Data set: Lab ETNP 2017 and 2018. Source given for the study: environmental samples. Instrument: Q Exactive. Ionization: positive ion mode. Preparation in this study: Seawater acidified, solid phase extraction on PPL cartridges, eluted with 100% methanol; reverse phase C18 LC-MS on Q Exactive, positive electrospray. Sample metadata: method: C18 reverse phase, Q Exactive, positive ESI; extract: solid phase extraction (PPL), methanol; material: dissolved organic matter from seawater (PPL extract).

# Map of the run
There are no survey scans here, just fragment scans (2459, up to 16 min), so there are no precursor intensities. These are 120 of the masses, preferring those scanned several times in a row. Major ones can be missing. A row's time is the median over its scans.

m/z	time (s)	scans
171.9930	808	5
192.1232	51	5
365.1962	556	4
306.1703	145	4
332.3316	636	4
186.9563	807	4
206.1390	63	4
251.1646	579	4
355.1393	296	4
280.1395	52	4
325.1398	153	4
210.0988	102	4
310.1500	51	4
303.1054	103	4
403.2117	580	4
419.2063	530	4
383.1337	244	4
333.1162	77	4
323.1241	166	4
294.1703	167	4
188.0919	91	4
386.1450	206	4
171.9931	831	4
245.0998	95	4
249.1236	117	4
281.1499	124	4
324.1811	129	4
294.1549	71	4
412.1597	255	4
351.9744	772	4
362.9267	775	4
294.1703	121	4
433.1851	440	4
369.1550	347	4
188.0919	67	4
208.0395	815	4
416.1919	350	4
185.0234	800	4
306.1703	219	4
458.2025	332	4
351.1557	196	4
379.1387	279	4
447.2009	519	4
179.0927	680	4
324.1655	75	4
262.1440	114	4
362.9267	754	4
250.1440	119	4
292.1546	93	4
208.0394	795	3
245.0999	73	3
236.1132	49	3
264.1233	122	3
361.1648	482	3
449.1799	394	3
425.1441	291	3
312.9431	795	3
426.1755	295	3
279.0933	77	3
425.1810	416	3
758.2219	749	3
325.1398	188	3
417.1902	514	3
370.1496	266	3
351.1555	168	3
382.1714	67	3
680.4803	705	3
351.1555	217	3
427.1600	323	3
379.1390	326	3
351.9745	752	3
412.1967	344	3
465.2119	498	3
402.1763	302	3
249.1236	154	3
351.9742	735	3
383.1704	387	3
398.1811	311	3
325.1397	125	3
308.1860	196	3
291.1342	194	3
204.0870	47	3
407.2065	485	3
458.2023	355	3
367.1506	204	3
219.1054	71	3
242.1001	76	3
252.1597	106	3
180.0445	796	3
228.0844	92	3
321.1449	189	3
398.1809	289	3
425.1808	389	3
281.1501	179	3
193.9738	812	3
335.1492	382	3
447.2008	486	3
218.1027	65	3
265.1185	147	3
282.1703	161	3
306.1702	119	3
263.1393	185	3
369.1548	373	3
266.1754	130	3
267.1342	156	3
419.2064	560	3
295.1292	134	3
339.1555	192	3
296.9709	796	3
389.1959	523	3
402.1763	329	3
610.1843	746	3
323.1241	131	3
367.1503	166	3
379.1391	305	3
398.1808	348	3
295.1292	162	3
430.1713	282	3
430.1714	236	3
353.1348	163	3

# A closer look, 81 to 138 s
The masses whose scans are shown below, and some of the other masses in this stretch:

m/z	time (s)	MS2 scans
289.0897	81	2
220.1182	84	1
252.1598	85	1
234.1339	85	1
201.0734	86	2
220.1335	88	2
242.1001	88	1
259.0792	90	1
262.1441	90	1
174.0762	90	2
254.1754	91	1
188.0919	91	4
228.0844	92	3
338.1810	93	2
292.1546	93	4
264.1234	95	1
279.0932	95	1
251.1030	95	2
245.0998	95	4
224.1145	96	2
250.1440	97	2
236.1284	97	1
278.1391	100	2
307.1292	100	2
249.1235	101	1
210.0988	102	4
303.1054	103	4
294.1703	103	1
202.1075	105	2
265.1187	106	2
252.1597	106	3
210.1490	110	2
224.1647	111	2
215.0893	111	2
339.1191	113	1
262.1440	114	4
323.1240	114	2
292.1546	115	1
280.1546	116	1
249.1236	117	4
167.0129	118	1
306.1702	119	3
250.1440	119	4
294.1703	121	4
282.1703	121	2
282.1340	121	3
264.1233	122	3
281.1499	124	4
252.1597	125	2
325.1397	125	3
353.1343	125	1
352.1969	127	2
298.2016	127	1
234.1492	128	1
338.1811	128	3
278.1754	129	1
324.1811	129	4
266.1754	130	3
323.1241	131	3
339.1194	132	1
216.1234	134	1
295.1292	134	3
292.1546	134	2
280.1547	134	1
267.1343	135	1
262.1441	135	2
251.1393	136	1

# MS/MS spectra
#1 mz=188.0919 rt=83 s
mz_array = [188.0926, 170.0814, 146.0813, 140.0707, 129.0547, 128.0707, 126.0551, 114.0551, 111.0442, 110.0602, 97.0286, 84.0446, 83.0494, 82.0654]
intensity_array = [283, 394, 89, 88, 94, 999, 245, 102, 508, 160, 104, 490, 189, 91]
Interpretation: Composition C8H14NO4+; not identified further. Class: Organooxygen compounds. May be an in-source fragment.
Assigned peaks:
82.0654: C5H8N+
83.0494: C5H7O+
84.0446: C4H6NO+
97.0286: C5H5O2+
110.0602: C6H8NO+
111.0442: C6H7O2+
114.0551: C5H8NO2+
126.0551: C6H8NO2+
128.0707: C6H10NO2+
129.0547: C6H9O3+
140.0707: C7H10NO2+
146.0813: C6H12NO3+
170.0814: C8H12NO3+
188.0926: C8H14NO4+ precursor

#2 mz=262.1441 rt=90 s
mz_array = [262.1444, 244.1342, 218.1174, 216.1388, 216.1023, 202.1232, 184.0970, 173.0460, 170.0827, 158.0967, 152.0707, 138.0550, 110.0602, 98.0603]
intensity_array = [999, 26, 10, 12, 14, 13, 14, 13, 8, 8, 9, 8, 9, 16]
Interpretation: Composition C15H20NO3+; not identified further.
Assigned peaks:
98.0603: C5H8NO+
110.0602: C6H8NO+
138.0550: C7H8NO2+
152.0707: C8H10NO2+
158.0967: C11H12N+
184.0970: C9H14NO3+
202.1232: C13H16NO+
216.1023: C13H14NO2+
216.1388: C14H18NO+
218.1174: C13H16NO2+
244.1342: C15H18NO2+
262.1444: C15H20NO3+ precursor

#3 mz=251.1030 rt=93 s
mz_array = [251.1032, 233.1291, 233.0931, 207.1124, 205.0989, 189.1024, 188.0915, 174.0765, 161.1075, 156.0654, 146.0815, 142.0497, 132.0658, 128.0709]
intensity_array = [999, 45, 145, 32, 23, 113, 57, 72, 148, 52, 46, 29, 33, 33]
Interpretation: Composition C12H15N2O4+; not identified further.
Assigned peaks:
128.0709: C6H10NO2+
132.0658: C5H10NO3+
142.0497: C6H8NO3+
146.0815: C6H12NO3+
156.0654: C7H10NO3+
161.1075: C10H13N2+
174.0765: C7H12NO4+
189.1024: C11H13N2O+
207.1124: C11H15N2O2+
233.0931: C12H13N2O3+
251.1032: C12H15N2O4+ precursor

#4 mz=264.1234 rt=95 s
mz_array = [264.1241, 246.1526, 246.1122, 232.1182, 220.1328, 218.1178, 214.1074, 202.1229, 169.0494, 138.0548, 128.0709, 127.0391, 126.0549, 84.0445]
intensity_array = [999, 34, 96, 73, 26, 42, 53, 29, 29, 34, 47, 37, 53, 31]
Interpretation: Composition C14H18NO4+; not identified further.
Assigned peaks:
84.0445: C4H6NO+
126.0549: C6H8NO2+
127.0391: C6H7O3+
128.0709: C6H10NO2+
138.0548: C7H8NO2+
169.0494: C8H9O4+
202.1229: C13H16NO+
214.1074: C10H16NO4+
218.1178: C13H16NO2+
220.1328: C13H18NO2+
246.1122: C14H16NO3+
264.1241: C14H18NO4+ precursor

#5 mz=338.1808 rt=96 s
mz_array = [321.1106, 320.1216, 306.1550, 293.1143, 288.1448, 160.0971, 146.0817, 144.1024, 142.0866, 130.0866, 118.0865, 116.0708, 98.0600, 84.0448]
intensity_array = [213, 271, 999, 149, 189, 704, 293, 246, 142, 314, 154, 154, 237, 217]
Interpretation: Likely formula C14H27NO8 ([M+H]+, ion C14H28NO8+). Class: Organooxygen compounds.
Assigned peaks:
84.0448: C4H6NO+
98.0600: C5H8NO+
116.0708: C5H10NO2+
118.0865: C5H12NO2+
130.0866: C6H12NO2+
142.0866: C7H12NO2+
144.1024: C7H14NO2+
146.0817: C6H12NO3+
160.0971: C7H14NO3+
288.1448: C13H22NO6+
306.1550: C13H24NO7+

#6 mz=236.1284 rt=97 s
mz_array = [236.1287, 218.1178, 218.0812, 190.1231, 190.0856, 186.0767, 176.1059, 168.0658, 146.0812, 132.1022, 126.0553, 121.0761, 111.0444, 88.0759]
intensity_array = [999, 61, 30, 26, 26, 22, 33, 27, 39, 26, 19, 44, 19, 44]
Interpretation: Composition C13H18NO3+; not identified further.
Assigned peaks:
88.0759: C4H10NO+
111.0444: C6H7O2+
126.0553: C6H8NO2+
132.1022: C6H14NO2+
146.0812: C6H12NO3+
168.0658: C8H10NO3+
190.0856: C11H12NO2+
190.1231: C12H16NO+
218.1178: C13H16NO2+
236.1287: C13H18NO3+ precursor

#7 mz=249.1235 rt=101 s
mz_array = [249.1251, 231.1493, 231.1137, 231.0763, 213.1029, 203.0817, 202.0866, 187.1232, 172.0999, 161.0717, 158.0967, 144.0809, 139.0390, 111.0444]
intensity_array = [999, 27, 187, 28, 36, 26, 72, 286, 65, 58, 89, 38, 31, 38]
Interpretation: Composition C13H17N2O3+; not identified further.
Assigned peaks:
111.0444: C6H7O2+
139.0390: C7H7O3+
144.0809: C10H10N+
158.0967: C11H12N+
161.0717: C9H9N2O+
172.0999: C11H12N2+•
187.1232: C12H15N2+
202.0866: C12H12NO2+
203.0817: C11H11N2O2+
213.1029: C13H13N2O+
231.1137: C13H15N2O2+
249.1251: C13H17N2O3+ precursor

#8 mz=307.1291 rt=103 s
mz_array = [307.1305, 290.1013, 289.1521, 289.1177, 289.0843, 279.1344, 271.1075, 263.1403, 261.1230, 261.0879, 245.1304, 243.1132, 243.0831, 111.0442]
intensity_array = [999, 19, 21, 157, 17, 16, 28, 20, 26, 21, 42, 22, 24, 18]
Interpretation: Composition C15H19N2O5+; not identified further.
Assigned peaks:
111.0442: C6H7O2+
243.1132: C14H15N2O2+
261.0879: C13H13N2O4+
261.1230: C14H17N2O3+
263.1403: C14H19N2O3+
271.1075: C15H15N2O3+
279.1344: C14H19N2O4+
289.1177: C15H17N2O4+
307.1305: C15H19N2O5+ precursor

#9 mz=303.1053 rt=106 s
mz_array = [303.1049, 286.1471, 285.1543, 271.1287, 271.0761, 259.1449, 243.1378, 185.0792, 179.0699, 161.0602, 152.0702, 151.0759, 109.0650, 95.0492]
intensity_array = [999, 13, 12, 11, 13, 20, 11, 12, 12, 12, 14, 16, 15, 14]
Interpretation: Composition C11H20NaO8+; not identified further. A better scan would help confirm this.

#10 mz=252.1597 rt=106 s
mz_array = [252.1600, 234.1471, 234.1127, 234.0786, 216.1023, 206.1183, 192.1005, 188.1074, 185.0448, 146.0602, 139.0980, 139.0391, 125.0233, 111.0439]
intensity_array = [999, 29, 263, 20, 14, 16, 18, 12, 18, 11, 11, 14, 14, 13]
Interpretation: Best ion formula, uncertain: C14H22NO3+.

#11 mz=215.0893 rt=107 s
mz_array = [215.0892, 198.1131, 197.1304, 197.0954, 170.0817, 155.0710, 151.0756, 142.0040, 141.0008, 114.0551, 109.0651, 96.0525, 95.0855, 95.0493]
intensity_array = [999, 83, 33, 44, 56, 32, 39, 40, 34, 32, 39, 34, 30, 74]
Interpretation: Best ion formula, uncertain: C8H16NaO5+. The call may need more than this one scan.

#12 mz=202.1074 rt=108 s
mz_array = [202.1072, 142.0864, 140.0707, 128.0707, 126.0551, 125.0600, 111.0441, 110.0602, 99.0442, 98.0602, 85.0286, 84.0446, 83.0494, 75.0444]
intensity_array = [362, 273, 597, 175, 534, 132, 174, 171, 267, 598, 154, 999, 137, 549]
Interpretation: Composition C9H16NO4+; not identified further.
Assigned peaks:
75.0444: C3H7O2+
83.0494: C5H7O+
84.0446: C4H6NO+
85.0286: C4H5O2+
98.0602: C5H8NO+
99.0442: C5H7O2+
110.0602: C6H8NO+
111.0441: C6H7O2+
125.0600: C7H9O2+
126.0551: C6H8NO2+
128.0707: C6H10NO2+
140.0707: C7H10NO2+
142.0864: C7H12NO2+
202.1072: C9H16NO4+ precursor

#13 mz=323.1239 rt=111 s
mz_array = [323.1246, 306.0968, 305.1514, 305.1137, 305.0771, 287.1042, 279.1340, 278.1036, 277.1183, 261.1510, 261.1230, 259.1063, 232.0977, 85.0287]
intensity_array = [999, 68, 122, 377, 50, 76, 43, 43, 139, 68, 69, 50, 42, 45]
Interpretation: Composition C15H19N2O6+; not identified further.
Assigned peaks:
85.0287: C4H5O2+
232.0977: C13H14NO3+
259.1063: C11H17NO6+•
261.1230: C14H17N2O3+
277.1183: C14H17N2O4+
278.1036: C14H16NO5+
279.1340: C14H19N2O4+
305.1137: C15H17N2O5+
306.0968: C15H16NO6+
323.1246: C15H19N2O6+ precursor

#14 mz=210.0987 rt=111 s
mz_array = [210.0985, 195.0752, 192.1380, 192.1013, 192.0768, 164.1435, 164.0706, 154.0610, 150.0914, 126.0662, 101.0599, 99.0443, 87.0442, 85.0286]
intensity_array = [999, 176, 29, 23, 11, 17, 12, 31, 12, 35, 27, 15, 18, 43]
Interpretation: Likely formula C8H11N5O2 ([M+H]+, ion C8H12N5O2+).
Assigned peaks:
85.0286: C4H5O2+
87.0442: C4H7O2+
99.0443: C5H7O2+
101.0599: C5H9O2+
126.0662: C5H8N3O+
154.0610: C6H8N3O2+
195.0752: C7H9N5O2+•
210.0985: C8H12N5O2+ precursor

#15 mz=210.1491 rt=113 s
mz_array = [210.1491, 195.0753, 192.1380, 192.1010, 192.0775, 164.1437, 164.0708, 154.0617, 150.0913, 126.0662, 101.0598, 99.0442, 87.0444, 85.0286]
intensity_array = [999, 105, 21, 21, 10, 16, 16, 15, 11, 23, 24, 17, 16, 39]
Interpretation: Best ion formula, uncertain: C12H20NO2+.

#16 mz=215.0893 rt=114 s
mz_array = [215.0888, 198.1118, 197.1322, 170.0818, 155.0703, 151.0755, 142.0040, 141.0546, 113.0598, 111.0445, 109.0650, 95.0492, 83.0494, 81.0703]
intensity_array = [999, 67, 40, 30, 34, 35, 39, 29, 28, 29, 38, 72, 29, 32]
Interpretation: Fragments with one fitting formula: 170.0818 C8H12NO3+, 141.0546 C7H9O3+.

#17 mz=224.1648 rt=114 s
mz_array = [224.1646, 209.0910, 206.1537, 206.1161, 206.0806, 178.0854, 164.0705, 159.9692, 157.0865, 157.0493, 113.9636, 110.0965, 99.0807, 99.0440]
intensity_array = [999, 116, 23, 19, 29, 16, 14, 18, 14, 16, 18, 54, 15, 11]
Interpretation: Best ion formula, uncertain: C13H22NO2+. A better scan would help confirm this.

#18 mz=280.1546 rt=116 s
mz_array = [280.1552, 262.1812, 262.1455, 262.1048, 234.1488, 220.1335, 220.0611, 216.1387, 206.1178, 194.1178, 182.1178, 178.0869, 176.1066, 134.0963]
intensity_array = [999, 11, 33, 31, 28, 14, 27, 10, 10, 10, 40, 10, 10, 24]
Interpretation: Composition C15H22NO4+; not identified further.
Assigned peaks:
134.0963: C9H12N+
176.1066: C11H14NO+
178.0869: C10H12NO2+
182.1178: C10H16NO2+
194.1178: C11H16NO2+
206.1178: C12H16NO2+
216.1387: C14H18NO+
220.1335: C13H18NO2+
234.1488: C14H20NO2+
280.1552: C15H22NO4+ precursor

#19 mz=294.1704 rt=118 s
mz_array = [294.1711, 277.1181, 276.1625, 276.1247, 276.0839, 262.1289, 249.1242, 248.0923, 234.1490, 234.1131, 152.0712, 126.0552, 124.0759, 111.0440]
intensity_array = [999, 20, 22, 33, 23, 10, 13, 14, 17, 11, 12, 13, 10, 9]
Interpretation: Best ion formula, uncertain: C16H24NO4+.
Assigned peaks:
111.0440: C6H7O2+
124.0759: C7H10NO+
126.0552: C6H8NO2+
152.0712: C8H10NO2+
234.1131: C13H16NO3+
234.1490: C14H20NO2+
294.1711: C16H24NO4+ precursor

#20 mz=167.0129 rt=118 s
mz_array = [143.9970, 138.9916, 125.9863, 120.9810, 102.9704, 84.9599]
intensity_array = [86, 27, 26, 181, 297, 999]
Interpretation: Reads as inorganic or metal-containing ion.

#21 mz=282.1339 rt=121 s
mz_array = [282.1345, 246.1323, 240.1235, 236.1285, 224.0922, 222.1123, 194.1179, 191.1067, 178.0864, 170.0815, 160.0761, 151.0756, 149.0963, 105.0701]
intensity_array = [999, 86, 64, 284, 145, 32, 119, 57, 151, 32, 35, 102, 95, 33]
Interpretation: Likely formula C14H19NO5 ([M+H]+, ion C14H20NO5+). Class: Carboxylic acids and derivatives.
Possible structures for C14H19NO5 [M+H]+ (probability):
22% CC(=O)C=CC=C(C)C1CNC(C(=O)O)C1CC(=O)O (in silico)
78% something else
Assigned peaks:
105.0701: C8H9+
149.0963: C10H13O+
151.0756: C9H11O2+
160.0761: C10H10NO+
170.0815: C8H12NO3+
178.0864: C10H12NO2+
191.1067: C12H15O2+
194.1179: C11H16NO2+
222.1123: C12H16NO3+
224.0922: C11H14NO4+
236.1285: C13H18NO3+
240.1235: C12H18NO4+
282.1345: C14H20NO5+ precursor

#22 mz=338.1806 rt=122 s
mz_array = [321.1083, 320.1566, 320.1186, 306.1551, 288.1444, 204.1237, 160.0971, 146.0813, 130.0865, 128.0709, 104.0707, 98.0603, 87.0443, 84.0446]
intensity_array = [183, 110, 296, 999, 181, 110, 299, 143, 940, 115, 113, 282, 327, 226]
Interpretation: Likely formula C14H27NO8 ([M+H]+, ion C14H28NO8+). Class: Organooxygen compounds.
Assigned peaks:
84.0446: C4H6NO+
87.0443: C4H7O2+
98.0603: C5H8NO+
104.0707: C4H10NO2+
128.0709: C6H10NO2+
130.0865: C6H12NO2+
146.0813: C6H12NO3+
160.0971: C7H14NO3+
204.1237: C9H18NO4+
288.1444: C13H22NO6+
306.1551: C13H24NO7+

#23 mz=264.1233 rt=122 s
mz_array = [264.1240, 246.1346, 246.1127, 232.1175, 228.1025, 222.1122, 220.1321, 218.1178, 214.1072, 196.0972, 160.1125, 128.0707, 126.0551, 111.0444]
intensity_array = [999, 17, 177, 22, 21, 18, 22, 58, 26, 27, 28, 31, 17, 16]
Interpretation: Composition C14H18NO4+; not identified further.
Assigned peaks:
111.0444: C6H7O2+
126.0551: C6H8NO2+
128.0707: C6H10NO2+
160.1125: C11H14N+
196.0972: C10H14NO3+
214.1072: C10H16NO4+
218.1178: C13H16NO2+
222.1122: C12H16NO3+
228.1025: C14H14NO2+
246.1127: C14H16NO3+
264.1240: C14H18NO4+ precursor

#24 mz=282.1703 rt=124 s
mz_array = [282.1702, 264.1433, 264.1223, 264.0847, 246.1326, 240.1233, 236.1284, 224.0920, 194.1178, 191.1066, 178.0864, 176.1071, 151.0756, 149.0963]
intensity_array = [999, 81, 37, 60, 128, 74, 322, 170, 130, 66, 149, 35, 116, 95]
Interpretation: Composition C15H24NO4+; not identified further.
Assigned peaks:
149.0963: C10H13O+
151.0756: C9H11O2+
176.1071: C11H14NO+
178.0864: C10H12NO2+
191.1066: C12H15O2+
194.1178: C11H16NO2+
224.0920: C11H14NO4+
236.1284: C13H18NO3+
240.1233: C12H18NO4+
282.1702: C15H24NO4+ precursor

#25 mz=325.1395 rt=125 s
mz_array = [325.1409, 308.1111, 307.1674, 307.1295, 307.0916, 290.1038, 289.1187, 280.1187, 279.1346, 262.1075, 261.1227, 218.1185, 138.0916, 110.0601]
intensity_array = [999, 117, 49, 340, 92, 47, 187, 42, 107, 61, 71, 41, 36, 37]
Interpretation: Composition C15H21N2O6+; not identified further.
Assigned peaks:
110.0601: C6H8NO+
138.0916: C8H12NO+
218.1185: C13H16NO2+
262.1075: C14H16NO4+
279.1346: C14H19N2O4+
280.1187: C14H18NO5+
289.1187: C15H17N2O4+
290.1038: C15H16NO5+
307.1295: C15H19N2O5+
325.1409: C15H21N2O6+ precursor

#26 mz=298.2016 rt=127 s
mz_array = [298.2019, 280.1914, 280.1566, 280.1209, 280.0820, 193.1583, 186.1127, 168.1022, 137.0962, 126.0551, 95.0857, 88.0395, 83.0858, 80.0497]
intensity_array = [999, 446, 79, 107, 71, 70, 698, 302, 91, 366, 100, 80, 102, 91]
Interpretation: Composition C16H28NO4+; not identified further.
Assigned peaks:
80.0497: C5H6N+
83.0858: C6H11+
88.0395: C3H6NO2+
95.0857: C7H11+
126.0551: C6H8NO2+
137.0962: C9H13O+
168.1022: C9H14NO2+
186.1127: C9H16NO3+
193.1583: C13H21O+
280.1914: C16H26NO3+
298.2019: C16H28NO4+ precursor

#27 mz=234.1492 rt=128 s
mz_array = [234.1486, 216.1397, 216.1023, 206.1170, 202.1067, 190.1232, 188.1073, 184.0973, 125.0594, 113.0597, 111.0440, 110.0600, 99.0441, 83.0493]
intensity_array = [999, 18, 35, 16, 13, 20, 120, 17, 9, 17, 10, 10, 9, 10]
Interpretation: Composition C14H20NO2+; not identified further.
Assigned peaks:
83.0493: C5H7O+
99.0441: C5H7O2+
110.0600: C6H8NO+
111.0440: C6H7O2+
113.0597: C6H9O2+
125.0594: C7H9O2+
188.1073: C12H14NO+
190.1232: C12H16NO+
206.1170: C12H16NO2+
234.1486: C14H20NO2+ precursor

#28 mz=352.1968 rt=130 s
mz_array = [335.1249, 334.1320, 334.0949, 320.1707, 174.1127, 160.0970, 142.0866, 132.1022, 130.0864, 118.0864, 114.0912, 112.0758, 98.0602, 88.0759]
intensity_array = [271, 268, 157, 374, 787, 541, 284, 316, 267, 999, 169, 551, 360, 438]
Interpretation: Likely formula C15H29NO8 ([M+H]+, ion C15H30NO8+). Class: Organooxygen compounds.
Assigned peaks:
88.0759: C4H10NO+
98.0602: C5H8NO+
112.0758: C6H10NO+
114.0912: C6H12NO+
118.0864: C5H12NO2+
130.0864: C6H12NO2+
132.1022: C6H14NO2+
142.0866: C7H12NO2+
160.0970: C7H14NO3+
174.1127: C8H16NO3+
320.1707: C14H26NO7+

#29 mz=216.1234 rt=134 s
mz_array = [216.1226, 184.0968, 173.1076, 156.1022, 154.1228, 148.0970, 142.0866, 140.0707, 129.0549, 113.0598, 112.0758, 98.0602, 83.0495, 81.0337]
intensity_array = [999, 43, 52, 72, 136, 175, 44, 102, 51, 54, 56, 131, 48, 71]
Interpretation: Composition C10H18NO4+; not identified further.
Assigned peaks:
81.0337: C5H5O+
83.0495: C5H7O+
98.0602: C5H8NO+
112.0758: C6H10NO+
113.0598: C6H9O2+
129.0549: C6H9O3+
140.0707: C7H10NO2+
142.0866: C7H12NO2+
148.0970: C6H14NO3+
154.1228: C9H16NO+
156.1022: C8H14NO2+
184.0968: C9H14NO3+
216.1226: C10H18NO4+ precursor

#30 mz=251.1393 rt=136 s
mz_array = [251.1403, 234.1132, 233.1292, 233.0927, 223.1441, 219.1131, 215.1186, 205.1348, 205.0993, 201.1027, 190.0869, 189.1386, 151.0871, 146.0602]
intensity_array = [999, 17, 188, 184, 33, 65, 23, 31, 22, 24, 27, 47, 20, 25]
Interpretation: Composition C13H19N2O3+; not identified further.
Assigned peaks:
146.0602: C9H8NO+
151.0871: C8H11N2O+
189.1386: C12H17N2+
190.0869: C11H12NO2+
201.1027: C12H13N2O+
205.1348: C12H17N2O+
215.1186: C13H15N2O+
219.1131: C12H15N2O2+
223.1441: C12H19N2O2+
233.1292: C13H17N2O2+
234.1132: C13H16NO3+
251.1403: C13H19N2O3+ precursor

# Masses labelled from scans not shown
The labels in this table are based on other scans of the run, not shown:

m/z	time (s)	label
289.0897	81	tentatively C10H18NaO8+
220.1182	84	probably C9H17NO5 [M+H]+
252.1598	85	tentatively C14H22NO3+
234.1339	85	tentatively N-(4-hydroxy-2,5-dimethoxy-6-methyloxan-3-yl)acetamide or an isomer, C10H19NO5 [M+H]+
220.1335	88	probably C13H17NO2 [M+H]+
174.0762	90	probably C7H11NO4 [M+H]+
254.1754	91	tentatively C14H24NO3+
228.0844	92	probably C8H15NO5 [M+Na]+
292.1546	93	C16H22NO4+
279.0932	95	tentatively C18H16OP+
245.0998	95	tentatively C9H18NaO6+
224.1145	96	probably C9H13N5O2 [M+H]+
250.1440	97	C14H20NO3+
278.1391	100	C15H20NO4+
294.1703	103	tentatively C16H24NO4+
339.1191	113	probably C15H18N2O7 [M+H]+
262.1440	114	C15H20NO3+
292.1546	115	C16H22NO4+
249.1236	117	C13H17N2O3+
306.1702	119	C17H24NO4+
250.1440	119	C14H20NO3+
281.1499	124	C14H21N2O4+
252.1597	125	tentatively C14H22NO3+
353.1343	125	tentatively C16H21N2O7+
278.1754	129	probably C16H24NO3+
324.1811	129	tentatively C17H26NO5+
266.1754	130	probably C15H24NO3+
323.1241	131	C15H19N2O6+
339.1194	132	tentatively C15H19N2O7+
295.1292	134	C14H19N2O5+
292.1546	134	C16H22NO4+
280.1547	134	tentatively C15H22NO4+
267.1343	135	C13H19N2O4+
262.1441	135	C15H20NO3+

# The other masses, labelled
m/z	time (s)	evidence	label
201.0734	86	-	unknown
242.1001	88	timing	probably [M+Na]+ of the molecule that gives 220.1182 (C9H17NO5)
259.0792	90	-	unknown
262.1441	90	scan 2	C15H20NO3+
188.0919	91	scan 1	C8H14NO4+
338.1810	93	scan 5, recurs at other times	probably C14H27NO8 [M+H]+ (perhaps background, or a peak's tail)
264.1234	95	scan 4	C14H18NO4+
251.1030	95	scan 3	C12H15N2O4+
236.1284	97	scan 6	C13H18NO3+
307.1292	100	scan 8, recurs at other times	C15H19N2O5+ (perhaps background, or a peak's tail)
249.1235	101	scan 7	C13H17N2O3+
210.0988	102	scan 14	probably C8H11N5O2 [M+H]+
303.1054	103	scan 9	probably C11H20NaO8+
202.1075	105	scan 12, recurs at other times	C9H16NO4+ (perhaps background, or a peak's tail)
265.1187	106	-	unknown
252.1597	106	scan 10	tentatively C14H22NO3+
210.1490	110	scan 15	tentatively C12H20NO2+
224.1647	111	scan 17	tentatively C13H22NO2+
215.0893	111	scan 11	tentatively C8H16NaO5+
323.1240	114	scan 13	C15H19N2O6+
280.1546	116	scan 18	C15H22NO4+
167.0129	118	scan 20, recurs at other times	probably an inorganic or metal-containing ion (perhaps background, or a peak's tail)
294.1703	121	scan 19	tentatively C16H24NO4+
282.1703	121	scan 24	C15H24NO4+
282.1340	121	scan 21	probably C14H19NO5 [M+H]+
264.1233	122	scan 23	C14H18NO4+
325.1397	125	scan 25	C15H21N2O6+
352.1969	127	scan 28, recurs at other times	probably C15H29NO8 [M+H]+ (perhaps background, or a peak's tail)
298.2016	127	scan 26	C16H28NO4+
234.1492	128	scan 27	C14H20NO2+
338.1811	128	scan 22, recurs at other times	probably C14H27NO8 [M+H]+ (perhaps background, or a peak's tail)
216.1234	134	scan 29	C10H18NO4+
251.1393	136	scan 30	C13H19N2O3+

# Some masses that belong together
- At 84 s, 2 masses probably come from one molecule, C9H17NO5: 220.1182 [M+H]+ and 242.1001 [M+Na]+.